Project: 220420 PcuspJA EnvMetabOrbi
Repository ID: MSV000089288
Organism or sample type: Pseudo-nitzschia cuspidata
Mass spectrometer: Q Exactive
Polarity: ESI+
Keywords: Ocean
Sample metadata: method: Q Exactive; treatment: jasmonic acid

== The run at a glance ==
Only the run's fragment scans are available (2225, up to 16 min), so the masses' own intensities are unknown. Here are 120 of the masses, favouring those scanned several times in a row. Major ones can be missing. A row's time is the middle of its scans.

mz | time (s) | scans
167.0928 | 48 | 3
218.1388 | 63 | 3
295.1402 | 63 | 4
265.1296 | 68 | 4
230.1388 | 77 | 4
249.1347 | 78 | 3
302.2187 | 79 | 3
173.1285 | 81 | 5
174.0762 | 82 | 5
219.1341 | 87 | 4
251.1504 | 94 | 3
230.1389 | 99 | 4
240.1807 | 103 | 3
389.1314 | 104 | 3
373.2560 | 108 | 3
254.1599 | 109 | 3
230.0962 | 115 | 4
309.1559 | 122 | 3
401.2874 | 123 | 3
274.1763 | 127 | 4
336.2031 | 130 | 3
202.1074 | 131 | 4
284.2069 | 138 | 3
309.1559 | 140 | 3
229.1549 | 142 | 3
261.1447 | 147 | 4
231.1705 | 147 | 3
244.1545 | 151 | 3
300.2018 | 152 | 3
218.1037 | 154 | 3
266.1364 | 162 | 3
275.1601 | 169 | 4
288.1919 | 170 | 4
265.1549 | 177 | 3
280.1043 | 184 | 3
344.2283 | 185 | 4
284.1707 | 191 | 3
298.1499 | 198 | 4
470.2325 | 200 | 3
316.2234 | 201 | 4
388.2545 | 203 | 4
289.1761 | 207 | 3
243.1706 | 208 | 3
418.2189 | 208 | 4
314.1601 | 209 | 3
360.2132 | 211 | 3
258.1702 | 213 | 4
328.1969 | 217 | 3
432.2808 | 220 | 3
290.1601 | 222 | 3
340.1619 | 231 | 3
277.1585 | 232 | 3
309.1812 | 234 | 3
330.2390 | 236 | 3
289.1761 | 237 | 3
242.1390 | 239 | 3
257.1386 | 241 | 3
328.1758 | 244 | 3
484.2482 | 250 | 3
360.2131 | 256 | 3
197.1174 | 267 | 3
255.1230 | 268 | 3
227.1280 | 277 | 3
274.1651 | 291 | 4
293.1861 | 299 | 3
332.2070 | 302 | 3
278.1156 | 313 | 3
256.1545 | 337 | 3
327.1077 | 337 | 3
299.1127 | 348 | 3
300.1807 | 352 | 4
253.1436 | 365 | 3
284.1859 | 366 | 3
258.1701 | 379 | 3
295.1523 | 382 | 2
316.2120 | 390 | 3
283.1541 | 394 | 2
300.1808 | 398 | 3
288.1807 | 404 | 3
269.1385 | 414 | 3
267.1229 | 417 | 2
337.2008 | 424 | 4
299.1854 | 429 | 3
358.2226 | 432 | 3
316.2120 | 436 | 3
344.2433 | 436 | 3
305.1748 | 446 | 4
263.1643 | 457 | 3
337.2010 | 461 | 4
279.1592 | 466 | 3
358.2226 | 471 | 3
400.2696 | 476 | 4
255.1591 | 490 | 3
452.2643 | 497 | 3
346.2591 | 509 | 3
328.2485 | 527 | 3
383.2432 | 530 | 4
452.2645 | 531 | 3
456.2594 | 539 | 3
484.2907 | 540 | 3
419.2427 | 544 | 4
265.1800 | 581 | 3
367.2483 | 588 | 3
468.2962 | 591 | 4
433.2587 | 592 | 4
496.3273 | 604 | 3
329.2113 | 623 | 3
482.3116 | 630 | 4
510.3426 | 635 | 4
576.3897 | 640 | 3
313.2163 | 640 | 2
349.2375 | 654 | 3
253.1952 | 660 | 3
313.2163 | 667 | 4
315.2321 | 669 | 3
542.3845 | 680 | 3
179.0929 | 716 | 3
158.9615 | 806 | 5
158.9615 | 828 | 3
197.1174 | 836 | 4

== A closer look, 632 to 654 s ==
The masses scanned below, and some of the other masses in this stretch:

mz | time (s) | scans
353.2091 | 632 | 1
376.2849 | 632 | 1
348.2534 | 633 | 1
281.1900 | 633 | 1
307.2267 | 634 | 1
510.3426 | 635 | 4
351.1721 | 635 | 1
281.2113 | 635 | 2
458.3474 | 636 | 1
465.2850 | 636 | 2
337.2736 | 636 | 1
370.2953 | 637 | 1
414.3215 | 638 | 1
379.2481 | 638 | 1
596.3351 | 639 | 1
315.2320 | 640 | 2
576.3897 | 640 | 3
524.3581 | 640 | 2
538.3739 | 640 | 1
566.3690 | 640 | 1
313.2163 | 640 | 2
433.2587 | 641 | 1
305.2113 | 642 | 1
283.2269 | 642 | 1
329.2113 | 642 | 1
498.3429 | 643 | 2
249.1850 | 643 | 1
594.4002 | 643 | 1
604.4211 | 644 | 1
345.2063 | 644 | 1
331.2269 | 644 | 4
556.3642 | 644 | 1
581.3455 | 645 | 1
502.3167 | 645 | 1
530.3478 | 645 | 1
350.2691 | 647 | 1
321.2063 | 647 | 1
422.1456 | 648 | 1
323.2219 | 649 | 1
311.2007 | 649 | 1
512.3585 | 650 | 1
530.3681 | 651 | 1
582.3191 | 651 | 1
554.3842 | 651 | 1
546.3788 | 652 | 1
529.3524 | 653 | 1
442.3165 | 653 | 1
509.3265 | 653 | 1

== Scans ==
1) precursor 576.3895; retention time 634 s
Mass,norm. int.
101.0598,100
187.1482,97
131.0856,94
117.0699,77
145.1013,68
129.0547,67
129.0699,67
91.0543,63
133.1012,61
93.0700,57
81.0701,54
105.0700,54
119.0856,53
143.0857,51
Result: Likely formula C33H50O7 ([M+NH4]+, ion C33H54NO7+). (p = 0.81).
Peak formulas, by exact mass:
  81.0701 C6H9+
  91.0543 C7H7+
  93.0700 C7H9+
  101.0598 C5H9O2+
  105.0700 C8H9+
  117.0699 C9H9+
  119.0856 C9H11+
  129.0547 C6H9O3+
  129.0699 C10H9+
  143.0857 C11H11+
  145.1013 C11H13+
  187.1482 C14H19+

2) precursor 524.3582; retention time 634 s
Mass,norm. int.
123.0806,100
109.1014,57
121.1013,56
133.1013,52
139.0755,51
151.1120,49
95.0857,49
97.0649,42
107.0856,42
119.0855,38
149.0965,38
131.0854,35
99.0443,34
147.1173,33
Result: Ion formula C29H50NO7+; adduct and structure open. (p = 0.97).
Peak formulas, by exact mass:
  95.0857 C7H11+
  97.0649 C6H9O+
  99.0443 C5H7O2+
  107.0856 C8H11+
  109.1014 C8H13+
  119.0855 C9H11+
  139.0755 C8H11O2+
  147.1173 C11H15+
  149.0965 C10H13O+
  151.1120 C10H15O+

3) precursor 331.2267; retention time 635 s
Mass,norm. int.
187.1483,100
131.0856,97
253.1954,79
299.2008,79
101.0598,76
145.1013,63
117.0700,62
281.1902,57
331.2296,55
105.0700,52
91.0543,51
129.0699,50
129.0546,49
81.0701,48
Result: Level 3: related to the [M+H-H2O]+ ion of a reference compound, CC1(C(=O)O)CCCC2(C)C1CCC13CC(CCC21)C1(CO)OC31, with +CH2 (+14.0157 Da). 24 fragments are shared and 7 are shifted. That gives C21H31O3+. Treat the relationship as a lead only.
Peak formulas, by exact mass:
  81.0701 C6H9+
  91.0543 C7H7+
  105.0700 C8H9+
  117.0700 C9H9+
  129.0699 C10H9+
  145.1013 C11H13+ loss of C10H18O3
  187.1483 C14H19+ loss of C7H12O3
  253.1954 C19H25+ loss of C2H6O3
  281.1902 C20H25O+
  299.2008 C20H27O2+ loss of CH4O
  331.2296 C21H31O3+ (precursor)

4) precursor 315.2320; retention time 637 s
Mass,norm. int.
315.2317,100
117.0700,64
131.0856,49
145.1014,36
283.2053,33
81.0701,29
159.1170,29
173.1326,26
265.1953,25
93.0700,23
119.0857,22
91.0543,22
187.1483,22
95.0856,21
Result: Ion formula C21H31O2+; adduct and structure open. (p = 1.00).
Peak formulas, by exact mass:
  81.0701 C6H9+
  91.0543 C7H7+
  93.0700 C7H9+
  95.0856 C7H11+
  117.0700 C9H9+ loss of C12H22O2
  119.0857 C9H11+ loss of C12H20O2
  145.1014 C11H13+ loss of C10H18O2
  159.1170 C12H15+ loss of C9H16O2
  173.1326 C13H17+ loss of C8H14O2
  187.1483 C14H19+ loss of C7H12O2
  265.1953 C20H25+
  283.2053 C20H27O+ loss of CH4O
  315.2317 C21H31O2+ (precursor)

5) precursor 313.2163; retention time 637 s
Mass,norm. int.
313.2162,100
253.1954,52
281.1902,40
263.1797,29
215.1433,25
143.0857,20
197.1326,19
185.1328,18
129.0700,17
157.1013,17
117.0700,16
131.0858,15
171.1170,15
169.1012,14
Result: Ion formula C21H29O2+; adduct and structure open. (p = 1.00).
Peak formulas, by exact mass:
  117.0700 C9H9+ loss of C12H20O2
  129.0700 C10H9+ loss of C11H20O2
  143.0857 C11H11+ loss of C10H18O2
  157.1013 C12H13+ loss of C9H16O2
  169.1012 C13H13+ loss of C8H16O2
  171.1170 C13H15+ loss of C8H14O2
  185.1328 C14H17+ loss of C7H12O2
  197.1326 C15H17+ loss of C6H12O2
  215.1433 C15H19O+ loss of C6H10O
  253.1954 C19H25+ loss of C2H4O2
  263.1797 C20H23+
  281.1902 C20H25O+ loss of CH4O
  313.2162 C21H29O2+ (precursor)

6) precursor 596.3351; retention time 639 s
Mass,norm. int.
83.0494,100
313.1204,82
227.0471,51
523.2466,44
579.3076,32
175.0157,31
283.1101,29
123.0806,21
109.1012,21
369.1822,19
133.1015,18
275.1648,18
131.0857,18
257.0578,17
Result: Formula candidates: C31H51NO8P+, score 0.38. Fragments with one fitting formula: 109.1012 C8H13+, 83.0494 C5H7O+.

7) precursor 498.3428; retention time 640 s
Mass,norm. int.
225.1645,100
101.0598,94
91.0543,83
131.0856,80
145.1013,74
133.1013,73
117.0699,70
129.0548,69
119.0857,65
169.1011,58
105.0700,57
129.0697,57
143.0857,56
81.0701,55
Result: Likely formula C27H44O7 ([M+NH4]+, ion C27H48NO7+). (p = 0.70).
Peak formulas, by exact mass:
  81.0701 C6H9+
  91.0543 C7H7+
  101.0598 C5H9O2+
  105.0700 C8H9+
  117.0699 C9H9+
  119.0857 C9H11+
  129.0548 C6H9O3+
  129.0697 C10H9+
  143.0857 C11H11+
  145.1013 C11H13+
  169.1011 C13H13+
  225.1645 C17H21+

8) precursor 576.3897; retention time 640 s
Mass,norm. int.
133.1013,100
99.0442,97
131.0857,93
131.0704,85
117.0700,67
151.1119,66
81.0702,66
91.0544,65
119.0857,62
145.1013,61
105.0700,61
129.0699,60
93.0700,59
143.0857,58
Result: Ion formula probably C33H54NO7+. (p = 0.84).
Peak formulas, by exact mass:
  81.0702 C6H9+
  91.0544 C7H7+
  93.0700 C7H9+
  99.0442 C5H7O2+
  105.0700 C8H9+
  117.0700 C9H9+
  119.0857 C9H11+
  129.0699 C10H9+
  131.0704 C6H11O3+
  143.0857 C11H11+
  145.1013 C11H13+
  151.1119 C10H15O+

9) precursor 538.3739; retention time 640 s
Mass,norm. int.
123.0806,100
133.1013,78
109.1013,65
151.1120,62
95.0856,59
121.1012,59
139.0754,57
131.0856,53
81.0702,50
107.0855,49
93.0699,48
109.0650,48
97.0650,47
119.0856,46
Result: Ion formula probably C30H52NO7+. (p = 0.59).
Peak formulas, by exact mass:
  81.0702 C6H9+
  93.0699 C7H9+
  95.0856 C7H11+
  97.0650 C6H9O+
  107.0855 C8H11+
  109.0650 C7H9O+
  109.1013 C8H13+
  119.0856 C9H11+
  139.0754 C8H11O2+
  151.1120 C10H15O+

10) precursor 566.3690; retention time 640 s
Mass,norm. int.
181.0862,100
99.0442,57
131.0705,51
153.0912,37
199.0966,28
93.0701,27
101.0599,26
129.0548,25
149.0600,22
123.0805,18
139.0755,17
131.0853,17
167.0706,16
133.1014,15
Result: Ion formula probably C31H52NO8+. (p = 0.81).
Peak formulas, by exact mass:
  93.0701 C7H9+
  99.0442 C5H7O2+
  101.0599 C5H9O2+
  129.0548 C6H9O3+
  131.0705 C6H11O3+
  139.0755 C8H11O2+
  149.0600 C9H9O2+
  153.0912 C9H13O2+
  167.0706 C9H11O3+
  181.0862 C10H13O3+
  199.0966 C10H15O4+

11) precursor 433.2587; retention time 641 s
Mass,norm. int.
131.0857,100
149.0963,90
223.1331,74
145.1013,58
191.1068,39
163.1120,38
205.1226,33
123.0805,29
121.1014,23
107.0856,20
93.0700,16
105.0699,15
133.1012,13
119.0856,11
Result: Ion formula C25H37O6+; adduct and structure open. (p = 1.00).
Peak formulas, by exact mass:
  93.0700 C7H9+
  105.0699 C8H9+
  107.0856 C8H11+
  119.0856 C9H11+
  145.1013 C11H13+
  149.0963 C10H13O+
  163.1120 C11H15O+
  191.1068 C12H15O2+
  205.1226 C13H17O2+
  223.1331 C13H19O3+

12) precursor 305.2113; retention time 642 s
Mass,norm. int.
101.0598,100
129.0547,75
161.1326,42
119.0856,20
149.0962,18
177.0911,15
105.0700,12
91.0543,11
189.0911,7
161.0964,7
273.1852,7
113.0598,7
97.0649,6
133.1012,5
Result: Ion formula C19H29O3+; adduct and structure open. (p = 1.00).
Peak formulas, by exact mass:
  91.0543 C7H7+
  97.0649 C6H9O+
  101.0598 C5H9O2+
  105.0700 C8H9+
  113.0598 C6H9O2+ loss of C13H20O
  119.0856 C9H11+ loss of C10H18O3
  129.0547 C6H9O3+ loss of C13H20
  149.0962 C10H13O+ loss of C9H16O2
  161.0964 C11H13O+ loss of C8H16O2
  161.1326 C12H17+ loss of C7H12O3
  177.0911 C11H13O2+ loss of C8H16O
  189.0911 C12H13O2+ loss of C7H16O
  273.1852 C18H25O2+ loss of CH4O

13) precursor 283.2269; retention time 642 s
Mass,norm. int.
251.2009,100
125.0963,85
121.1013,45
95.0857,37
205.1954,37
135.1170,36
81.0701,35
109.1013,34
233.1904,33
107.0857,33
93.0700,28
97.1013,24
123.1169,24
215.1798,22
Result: Tentatively the lipid FA 16:2;O methyl ester (C17H30O3, [M+H]+). (p = 0.83).
Peak formulas, by exact mass:
  81.0701 C6H9+
  93.0700 C7H9+ loss of C10H22O3
  95.0857 C7H11+ loss of C10H20O3
  97.1013 C7H13+ loss of C10H18O3
  107.0857 C8H11+ loss of C9H20O3
  109.1013 C8H13+ loss of C9H18O3
  123.1169 C9H15+ loss of C8H16O3
  125.0963 C8H13O+ loss of C9H18O2
  135.1170 C10H15+ loss of C7H16O3
  205.1954 C15H25+ loss of C2H6O3
  215.1798 C16H23+
  233.1904 C16H25O+
  251.2009 C16H27O2+ loss of CH4O

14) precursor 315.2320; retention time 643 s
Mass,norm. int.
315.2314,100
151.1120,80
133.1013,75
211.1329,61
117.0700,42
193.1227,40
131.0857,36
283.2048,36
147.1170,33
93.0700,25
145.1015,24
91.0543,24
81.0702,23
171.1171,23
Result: Tentatively the lipid FA 20:5;O methyl ester (C21H32O3, [M+H-H2O]+). (p = 0.66).
Peak formulas, by exact mass:
  81.0702 C6H9+
  91.0543 C7H7+
  93.0700 C7H9+
  117.0700 C9H9+ loss of C12H22O2
  145.1015 C11H13+ loss of C10H18O2
  147.1170 C11H15+ loss of C10H16O2
  151.1120 C10H15O+ loss of C11H16O
  171.1171 C13H15+ loss of C8H16O2
  193.1227 C12H17O2+ loss of C9H14
  315.2314 C21H31O2+ (precursor)

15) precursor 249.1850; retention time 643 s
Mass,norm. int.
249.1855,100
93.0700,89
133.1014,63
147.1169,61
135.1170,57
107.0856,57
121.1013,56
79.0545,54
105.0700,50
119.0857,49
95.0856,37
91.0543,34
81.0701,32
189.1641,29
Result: Ion formula C16H25O2+; adduct and structure open. (p = 1.00).
Peak formulas, by exact mass:
  79.0545 C6H7+ loss of C10H18O2
  81.0701 C6H9+ loss of C10H16O2
  91.0543 C7H7+ loss of C9H18O2
  93.0700 C7H9+ loss of C9H16O2
  95.0856 C7H11+ loss of C9H14O2
  105.0700 C8H9+ loss of C8H16O2
  107.0856 C8H11+ loss of C8H14O2
  119.0857 C9H11+ loss of C7H14O2
  135.1170 C10H15+ loss of C6H10O2
  147.1169 C11H15+ loss of C5H10O2
  189.1641 C14H21+ loss of C2H4O2
  249.1855 C16H25O2+ (precursor)

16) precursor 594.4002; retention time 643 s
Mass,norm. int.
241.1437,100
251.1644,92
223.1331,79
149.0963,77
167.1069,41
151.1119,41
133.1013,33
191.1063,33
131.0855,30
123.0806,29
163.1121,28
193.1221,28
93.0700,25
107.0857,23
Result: Ion formula C33H56NO8+; adduct and structure open. (p = 1.00).
Peak formulas, by exact mass:
  93.0700 C7H9+
  107.0857 C8H11+
  149.0963 C10H13O+
  151.1119 C10H15O+
  163.1121 C11H15O+
  167.1069 C10H15O2+
  191.1063 C12H15O2+
  193.1221 C12H17O2+
  223.1331 C13H19O3+
  241.1437 C13H21O4+
  251.1644 C15H23O3+

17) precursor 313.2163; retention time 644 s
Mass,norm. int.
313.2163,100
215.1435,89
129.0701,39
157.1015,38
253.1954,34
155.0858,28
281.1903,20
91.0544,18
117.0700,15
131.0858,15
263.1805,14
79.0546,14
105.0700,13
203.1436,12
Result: Ion formula C21H29O2+; adduct and structure open. (p = 1.00).
Peak formulas, by exact mass:
  79.0546 C6H7+
  91.0544 C7H7+
  105.0700 C8H9+
  117.0700 C9H9+ loss of C12H20O2
  129.0701 C10H9+ loss of C11H20O2
  155.0858 C12H11+ loss of C9H18O2
  157.1015 C12H13+ loss of C9H16O2
  203.1436 C14H19O+ loss of C7H10O
  215.1435 C15H19O+ loss of C6H10O
  253.1954 C19H25+ loss of C2H4O2
  263.1805 C20H23+
  281.1903 C20H25O+ loss of CH4O
  313.2163 C21H29O2+ (precursor)

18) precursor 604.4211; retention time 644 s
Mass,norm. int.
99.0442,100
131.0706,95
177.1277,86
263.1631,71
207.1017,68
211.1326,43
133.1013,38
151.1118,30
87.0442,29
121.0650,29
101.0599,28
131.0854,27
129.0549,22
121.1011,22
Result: Ion formula probably C35H58NO7+. (p = 0.81).
Peak formulas, by exact mass:
  87.0442 C4H7O2+
  99.0442 C5H7O2+
  101.0599 C5H9O2+
  121.0650 C8H9O+
  129.0549 C6H9O3+
  131.0706 C6H11O3+
  151.1118 C10H15O+
  177.1277 C12H17O+
  207.1017 C12H15O3+
  211.1326 C12H19O3+

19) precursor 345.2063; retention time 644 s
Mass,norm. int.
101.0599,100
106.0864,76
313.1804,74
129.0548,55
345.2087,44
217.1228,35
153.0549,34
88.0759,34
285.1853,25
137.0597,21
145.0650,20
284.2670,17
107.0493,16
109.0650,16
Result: Ion formula C21H29O4+; adduct and structure open. (p = 0.95).
Peak formulas, by exact mass:
  101.0599 C5H9O2+
  107.0493 C7H7O+
  109.0650 C7H9O+
  129.0548 C6H9O3+
  137.0597 C8H9O2+
  145.0650 C10H9O+
  153.0549 C8H9O3+ loss of C13H20O
  217.1228 C14H17O2+ loss of C7H12O2
  285.1853 C19H25O2+ loss of C2H4O2
  313.1804 C20H25O3+ loss of CH4O
  345.2087 C21H29O4+ (precursor)

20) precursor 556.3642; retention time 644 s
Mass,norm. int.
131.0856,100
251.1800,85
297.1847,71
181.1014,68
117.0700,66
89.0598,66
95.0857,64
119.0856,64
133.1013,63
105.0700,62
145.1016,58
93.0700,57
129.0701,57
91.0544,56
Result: Ion formula probably C33H50NO6+. (p = 0.57).
Peak formulas, by exact mass:
  91.0544 C7H7+
  93.0700 C7H9+
  95.0857 C7H11+
  105.0700 C8H9+
  117.0700 C9H9+
  119.0856 C9H11+
  129.0701 C10H9+
  145.1016 C11H13+
  181.1014 C14H13+
  251.1800 C19H23+
  297.1847 C20H25O2+

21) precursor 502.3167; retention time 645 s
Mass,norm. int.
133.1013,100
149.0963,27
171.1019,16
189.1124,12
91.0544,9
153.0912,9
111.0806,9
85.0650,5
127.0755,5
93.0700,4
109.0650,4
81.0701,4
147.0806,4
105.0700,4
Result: [M+NH4]+ of C29H40O6; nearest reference CCCc1ccc(C2OC(C(O)CO)C3OC(c4ccc(CCC)cc4)OC(CCC)C3O2)cc1, or a close isomer. Compound class: Benzenoids / Benzene and substituted derivatives.
Peak formulas, by exact mass:
  85.0650 C5H9O+
  91.0544 C7H7+
  105.0700 C8H9+
  109.0650 C7H9O+
  147.0806 C10H11O+
  149.0963 C10H13O+
  153.0912 C9H13O2+
  171.1019 C9H15O3+
  189.1124 C9H17O4+

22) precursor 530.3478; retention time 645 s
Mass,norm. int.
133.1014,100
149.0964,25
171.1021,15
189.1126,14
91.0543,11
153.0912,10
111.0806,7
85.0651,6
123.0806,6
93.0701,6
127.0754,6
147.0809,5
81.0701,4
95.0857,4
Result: Ion formula C31H48NO6+; adduct and structure open. (p = 0.97). Class: Benzene and substituted derivatives.
Peak formulas, by exact mass:
  81.0701 C6H9+
  85.0651 C5H9O+
  91.0543 C7H7+
  93.0701 C7H9+
  95.0857 C7H11+
  111.0806 C7H11O+
  127.0754 C7H11O2+
  147.0809 C10H11O+
  149.0964 C10H13O+
  153.0912 C9H13O2+
  171.1021 C9H15O3+
  189.1126 C9H17O4+

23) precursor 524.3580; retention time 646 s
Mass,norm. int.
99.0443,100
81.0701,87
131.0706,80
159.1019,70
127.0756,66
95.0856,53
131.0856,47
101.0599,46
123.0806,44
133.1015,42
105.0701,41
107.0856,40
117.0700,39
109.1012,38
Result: Ion formula C29H50NO7+; adduct and structure open. (p = 0.97).
Peak formulas, by exact mass:
  81.0701 C6H9+
  95.0856 C7H11+
  99.0443 C5H7O2+
  101.0599 C5H9O2+
  105.0701 C8H9+
  107.0856 C8H11+
  109.1012 C8H13+
  117.0700 C9H9+
  127.0756 C7H11O2+
  131.0706 C6H11O3+
  159.1019 C8H15O3+

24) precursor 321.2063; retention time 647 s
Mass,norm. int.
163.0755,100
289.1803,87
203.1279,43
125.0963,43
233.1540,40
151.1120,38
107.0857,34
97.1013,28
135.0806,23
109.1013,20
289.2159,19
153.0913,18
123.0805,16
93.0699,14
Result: Likely formula C19H28O4 ([M+H]+, ion C19H29O4+). (p = 0.96).
Peak formulas, by exact mass:
  93.0699 C7H9+
  97.1013 C7H13+
  107.0857 C8H11+
  109.1013 C8H13+
  125.0963 C8H13O+ loss of C11H16O3
  135.0806 C9H11O+ loss of C10H18O3
  151.1120 C10H15O+ loss of C9H14O3
  153.0913 C9H13O2+ loss of C10H16O2
  163.0755 C10H11O2+ loss of C9H18O2
  203.1279 C10H19O4+ loss of C9H10
  233.1540 C15H21O2+ loss of C4H8O2
  289.1803 C18H25O3+ loss of CH4O

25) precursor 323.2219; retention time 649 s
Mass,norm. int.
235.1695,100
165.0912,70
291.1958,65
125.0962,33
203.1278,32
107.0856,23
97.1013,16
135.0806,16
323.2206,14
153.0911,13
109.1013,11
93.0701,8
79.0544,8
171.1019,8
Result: Likely formula C19H30O4 ([M+H]+, ion C19H31O4+). (p = 0.88).
Peak formulas, by exact mass:
  79.0544 C6H7+
  93.0701 C7H9+
  97.1013 C7H13+
  107.0856 C8H11+
  109.1013 C8H13+
  125.0962 C8H13O+ loss of C11H18O3
  135.0806 C9H11O+ loss of C10H20O3
  153.0911 C9H13O2+ loss of C10H18O2
  165.0912 C10H13O2+ loss of C9H18O2
  171.1019 C9H15O3+ loss of C10H16O
  203.1278 C10H19O4+ loss of C9H12
  235.1695 C15H23O2+ loss of C4H8O2
  291.1958 C18H27O3+ loss of CH4O
  323.2206 C19H31O4+ (precursor)

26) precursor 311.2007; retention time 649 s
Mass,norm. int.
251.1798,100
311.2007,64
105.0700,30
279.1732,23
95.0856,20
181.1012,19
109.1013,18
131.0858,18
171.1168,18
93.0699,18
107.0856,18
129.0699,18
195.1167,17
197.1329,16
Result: Ion formula C21H27O2+; adduct and structure open. (p = 1.00).
Peak formulas, by exact mass:
  93.0699 C7H9+
  95.0856 C7H11+
  105.0700 C8H9+
  107.0856 C8H11+
  109.1013 C8H13+
  129.0699 C10H9+ loss of C11H18O2
  171.1168 C13H15+ loss of C8H12O2
  181.1012 C14H13+ loss of C7H14O2
  195.1167 C15H15+ loss of C6H12O2
  197.1329 C15H17+ loss of C6H10O2
  251.1798 C19H23+ loss of C2H4O2
  311.2007 C21H27O2+ (precursor)

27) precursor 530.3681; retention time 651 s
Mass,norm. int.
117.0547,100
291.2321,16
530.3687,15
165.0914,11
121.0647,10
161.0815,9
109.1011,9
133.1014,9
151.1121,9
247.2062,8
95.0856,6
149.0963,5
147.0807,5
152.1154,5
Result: [M+NH4]+ of C28H48O8; a weak lead is CCCCCCCCCc1ccc(OCCOCCOCCOCCOCCOCC(=O)OC)cc1 or something close to it. (p = 0.51).
Chance of each structure for C28H48O8 [M+NH4]+:
  0.27 CCCCCCCCCc1ccc(OCCOCCOCCOCCOCCOCC(=O)OC)cc1
  0.09 CCCCCCC(C)(C)c1ccc(OCCOCCOCCOCCOCCOCC(=O)OC)cc1 (in silico)
  0.64 none of these
Peak formulas, by exact mass:
  95.0856 C7H11+
  109.1011 C8H13+
  117.0547 C5H9O3+
  121.0647 C8H9O+
  147.0807 C10H11O+
  149.0963 C10H13O+
  151.1121 C10H15O+
  161.0815 C7H13O4+
  165.0914 C10H13O2+
  247.2062 C17H27O+
  291.2321 C19H31O2+
  530.3687 C28H52NO8+ (precursor)

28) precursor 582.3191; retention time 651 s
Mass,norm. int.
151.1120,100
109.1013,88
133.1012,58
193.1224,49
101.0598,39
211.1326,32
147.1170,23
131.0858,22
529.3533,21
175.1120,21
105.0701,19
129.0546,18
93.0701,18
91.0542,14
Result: Formula candidates: C30H49NO8P+, score 0.46. Fragments with one fitting formula: 151.1120 C10H15O+, 147.1170 C11H15+, 129.0546 C6H9O3+, 109.1013 C8H13+, 105.0701 C8H9+, 101.0598 C5H9O2+, 93.0701 C7H9+, 91.0542 C7H7+.

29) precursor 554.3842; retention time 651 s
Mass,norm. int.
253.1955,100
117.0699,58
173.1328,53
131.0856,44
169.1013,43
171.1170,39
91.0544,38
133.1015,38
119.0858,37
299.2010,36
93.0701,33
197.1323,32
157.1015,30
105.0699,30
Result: Ion formula probably C34H52NO5+. (p = 0.82).
Peak formulas, by exact mass:
  91.0544 C7H7+
  93.0701 C7H9+
  105.0699 C8H9+
  117.0699 C9H9+
  119.0858 C9H11+
  157.1015 C12H13+
  169.1013 C13H13+
  171.1170 C13H15+
  173.1328 C13H17+
  197.1323 C15H17+
  253.1955 C19H25+
  299.2010 C20H27O2+

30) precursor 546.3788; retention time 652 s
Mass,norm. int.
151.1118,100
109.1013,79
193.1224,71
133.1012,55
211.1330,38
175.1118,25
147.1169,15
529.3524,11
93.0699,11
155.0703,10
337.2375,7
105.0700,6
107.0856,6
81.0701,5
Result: Likely formula C32H48O6 ([M+NH4]+, ion C32H52NO6+). (p = 1.00).
Peak formulas, by exact mass:
  81.0701 C6H9+
  93.0699 C7H9+
  105.0700 C8H9+
  107.0856 C8H11+
  109.1013 C8H13+
  147.1169 C11H15+
  151.1118 C10H15O+
  155.0703 C8H11O3+
  175.1118 C12H15O+
  193.1224 C12H17O2+
  211.1330 C12H19O3+
  337.2375 C20H33O4+
  529.3524 C32H49O6+ loss of NH3

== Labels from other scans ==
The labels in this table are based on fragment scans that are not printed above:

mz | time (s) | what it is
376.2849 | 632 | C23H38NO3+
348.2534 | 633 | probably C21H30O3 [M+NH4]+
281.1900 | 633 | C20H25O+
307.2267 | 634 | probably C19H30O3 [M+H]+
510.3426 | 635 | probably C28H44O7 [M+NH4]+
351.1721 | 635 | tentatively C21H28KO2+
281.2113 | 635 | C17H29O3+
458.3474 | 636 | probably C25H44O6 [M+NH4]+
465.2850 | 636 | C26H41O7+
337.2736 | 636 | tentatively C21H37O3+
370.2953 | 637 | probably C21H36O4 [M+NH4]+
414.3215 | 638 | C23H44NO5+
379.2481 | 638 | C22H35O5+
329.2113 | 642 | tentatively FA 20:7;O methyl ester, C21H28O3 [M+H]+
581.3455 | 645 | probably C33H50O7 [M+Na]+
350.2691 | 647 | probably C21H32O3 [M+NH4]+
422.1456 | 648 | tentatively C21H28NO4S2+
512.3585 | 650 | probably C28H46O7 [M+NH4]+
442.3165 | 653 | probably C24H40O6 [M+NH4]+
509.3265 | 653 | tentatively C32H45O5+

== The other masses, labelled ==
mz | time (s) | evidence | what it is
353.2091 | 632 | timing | probably [M+Na]+ of the molecule that gives 348.2534 (C21H30O3)
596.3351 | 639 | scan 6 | not assigned
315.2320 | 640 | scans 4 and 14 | tentatively FA 20:5;O methyl ester, C21H32O3 [M+H-H2O]+
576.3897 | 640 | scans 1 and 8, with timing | probably [M+NH4]+ of the molecule that gives 581.3455 (C33H50O7)
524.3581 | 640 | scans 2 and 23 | C29H50NO7+
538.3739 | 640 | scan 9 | tentatively C30H52NO7+
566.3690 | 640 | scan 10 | tentatively C31H52NO8+
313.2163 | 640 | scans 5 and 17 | C21H29O2+
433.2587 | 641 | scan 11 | C25H37O6+
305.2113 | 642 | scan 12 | C19H29O3+
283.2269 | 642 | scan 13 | tentatively FA 16:2;O methyl ester, C17H30O3 [M+H]+
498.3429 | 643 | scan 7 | probably C27H44O7 [M+NH4]+
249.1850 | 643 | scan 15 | C16H25O2+
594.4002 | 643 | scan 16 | C33H56NO8+
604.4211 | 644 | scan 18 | tentatively C35H58NO7+
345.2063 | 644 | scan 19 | C21H29O4+
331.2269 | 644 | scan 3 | C21H31O3+
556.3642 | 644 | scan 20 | tentatively C33H50NO6+
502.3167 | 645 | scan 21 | tentatively CCCc1ccc(C2OC(C(O)CO)C3OC(c4ccc(CCC)cc4)OC(CCC)C3O2)cc1 or an isomer, C29H40O6 [M+NH4]+
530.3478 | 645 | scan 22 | C31H48NO6+
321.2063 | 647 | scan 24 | probably C19H28O4 [M+H]+
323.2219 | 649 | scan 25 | probably C19H30O4 [M+H]+
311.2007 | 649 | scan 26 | C21H27O2+
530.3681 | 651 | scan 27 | tentatively CCCCCCCCCc1ccc(OCCOCCOCCOCCOCCOCC(=O)OC)cc1 or an isomer, C28H48O8 [M+NH4]+, usually a lab contaminant
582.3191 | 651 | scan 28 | not assigned
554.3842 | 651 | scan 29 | tentatively C34H52NO5+
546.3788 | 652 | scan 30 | probably C32H48O6 [M+NH4]+
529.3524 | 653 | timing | probably [M+H]+ of the molecule that gives 546.3788 (C32H48O6)

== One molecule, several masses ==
- At 633 s, 2 masses probably come from one molecule, C21H30O3: 348.2534 [M+NH4]+ and 353.2091 [M+Na]+.
- At 645 s, 2 masses probably come from one molecule, C33H50O7: 581.3455 [M+Na]+ and 576.3897 [M+NH4]+.
- At 652 s, 2 masses probably come from one molecule, C32H48O6: 546.3788 [M+NH4]+ and 529.3524 [M+H]+.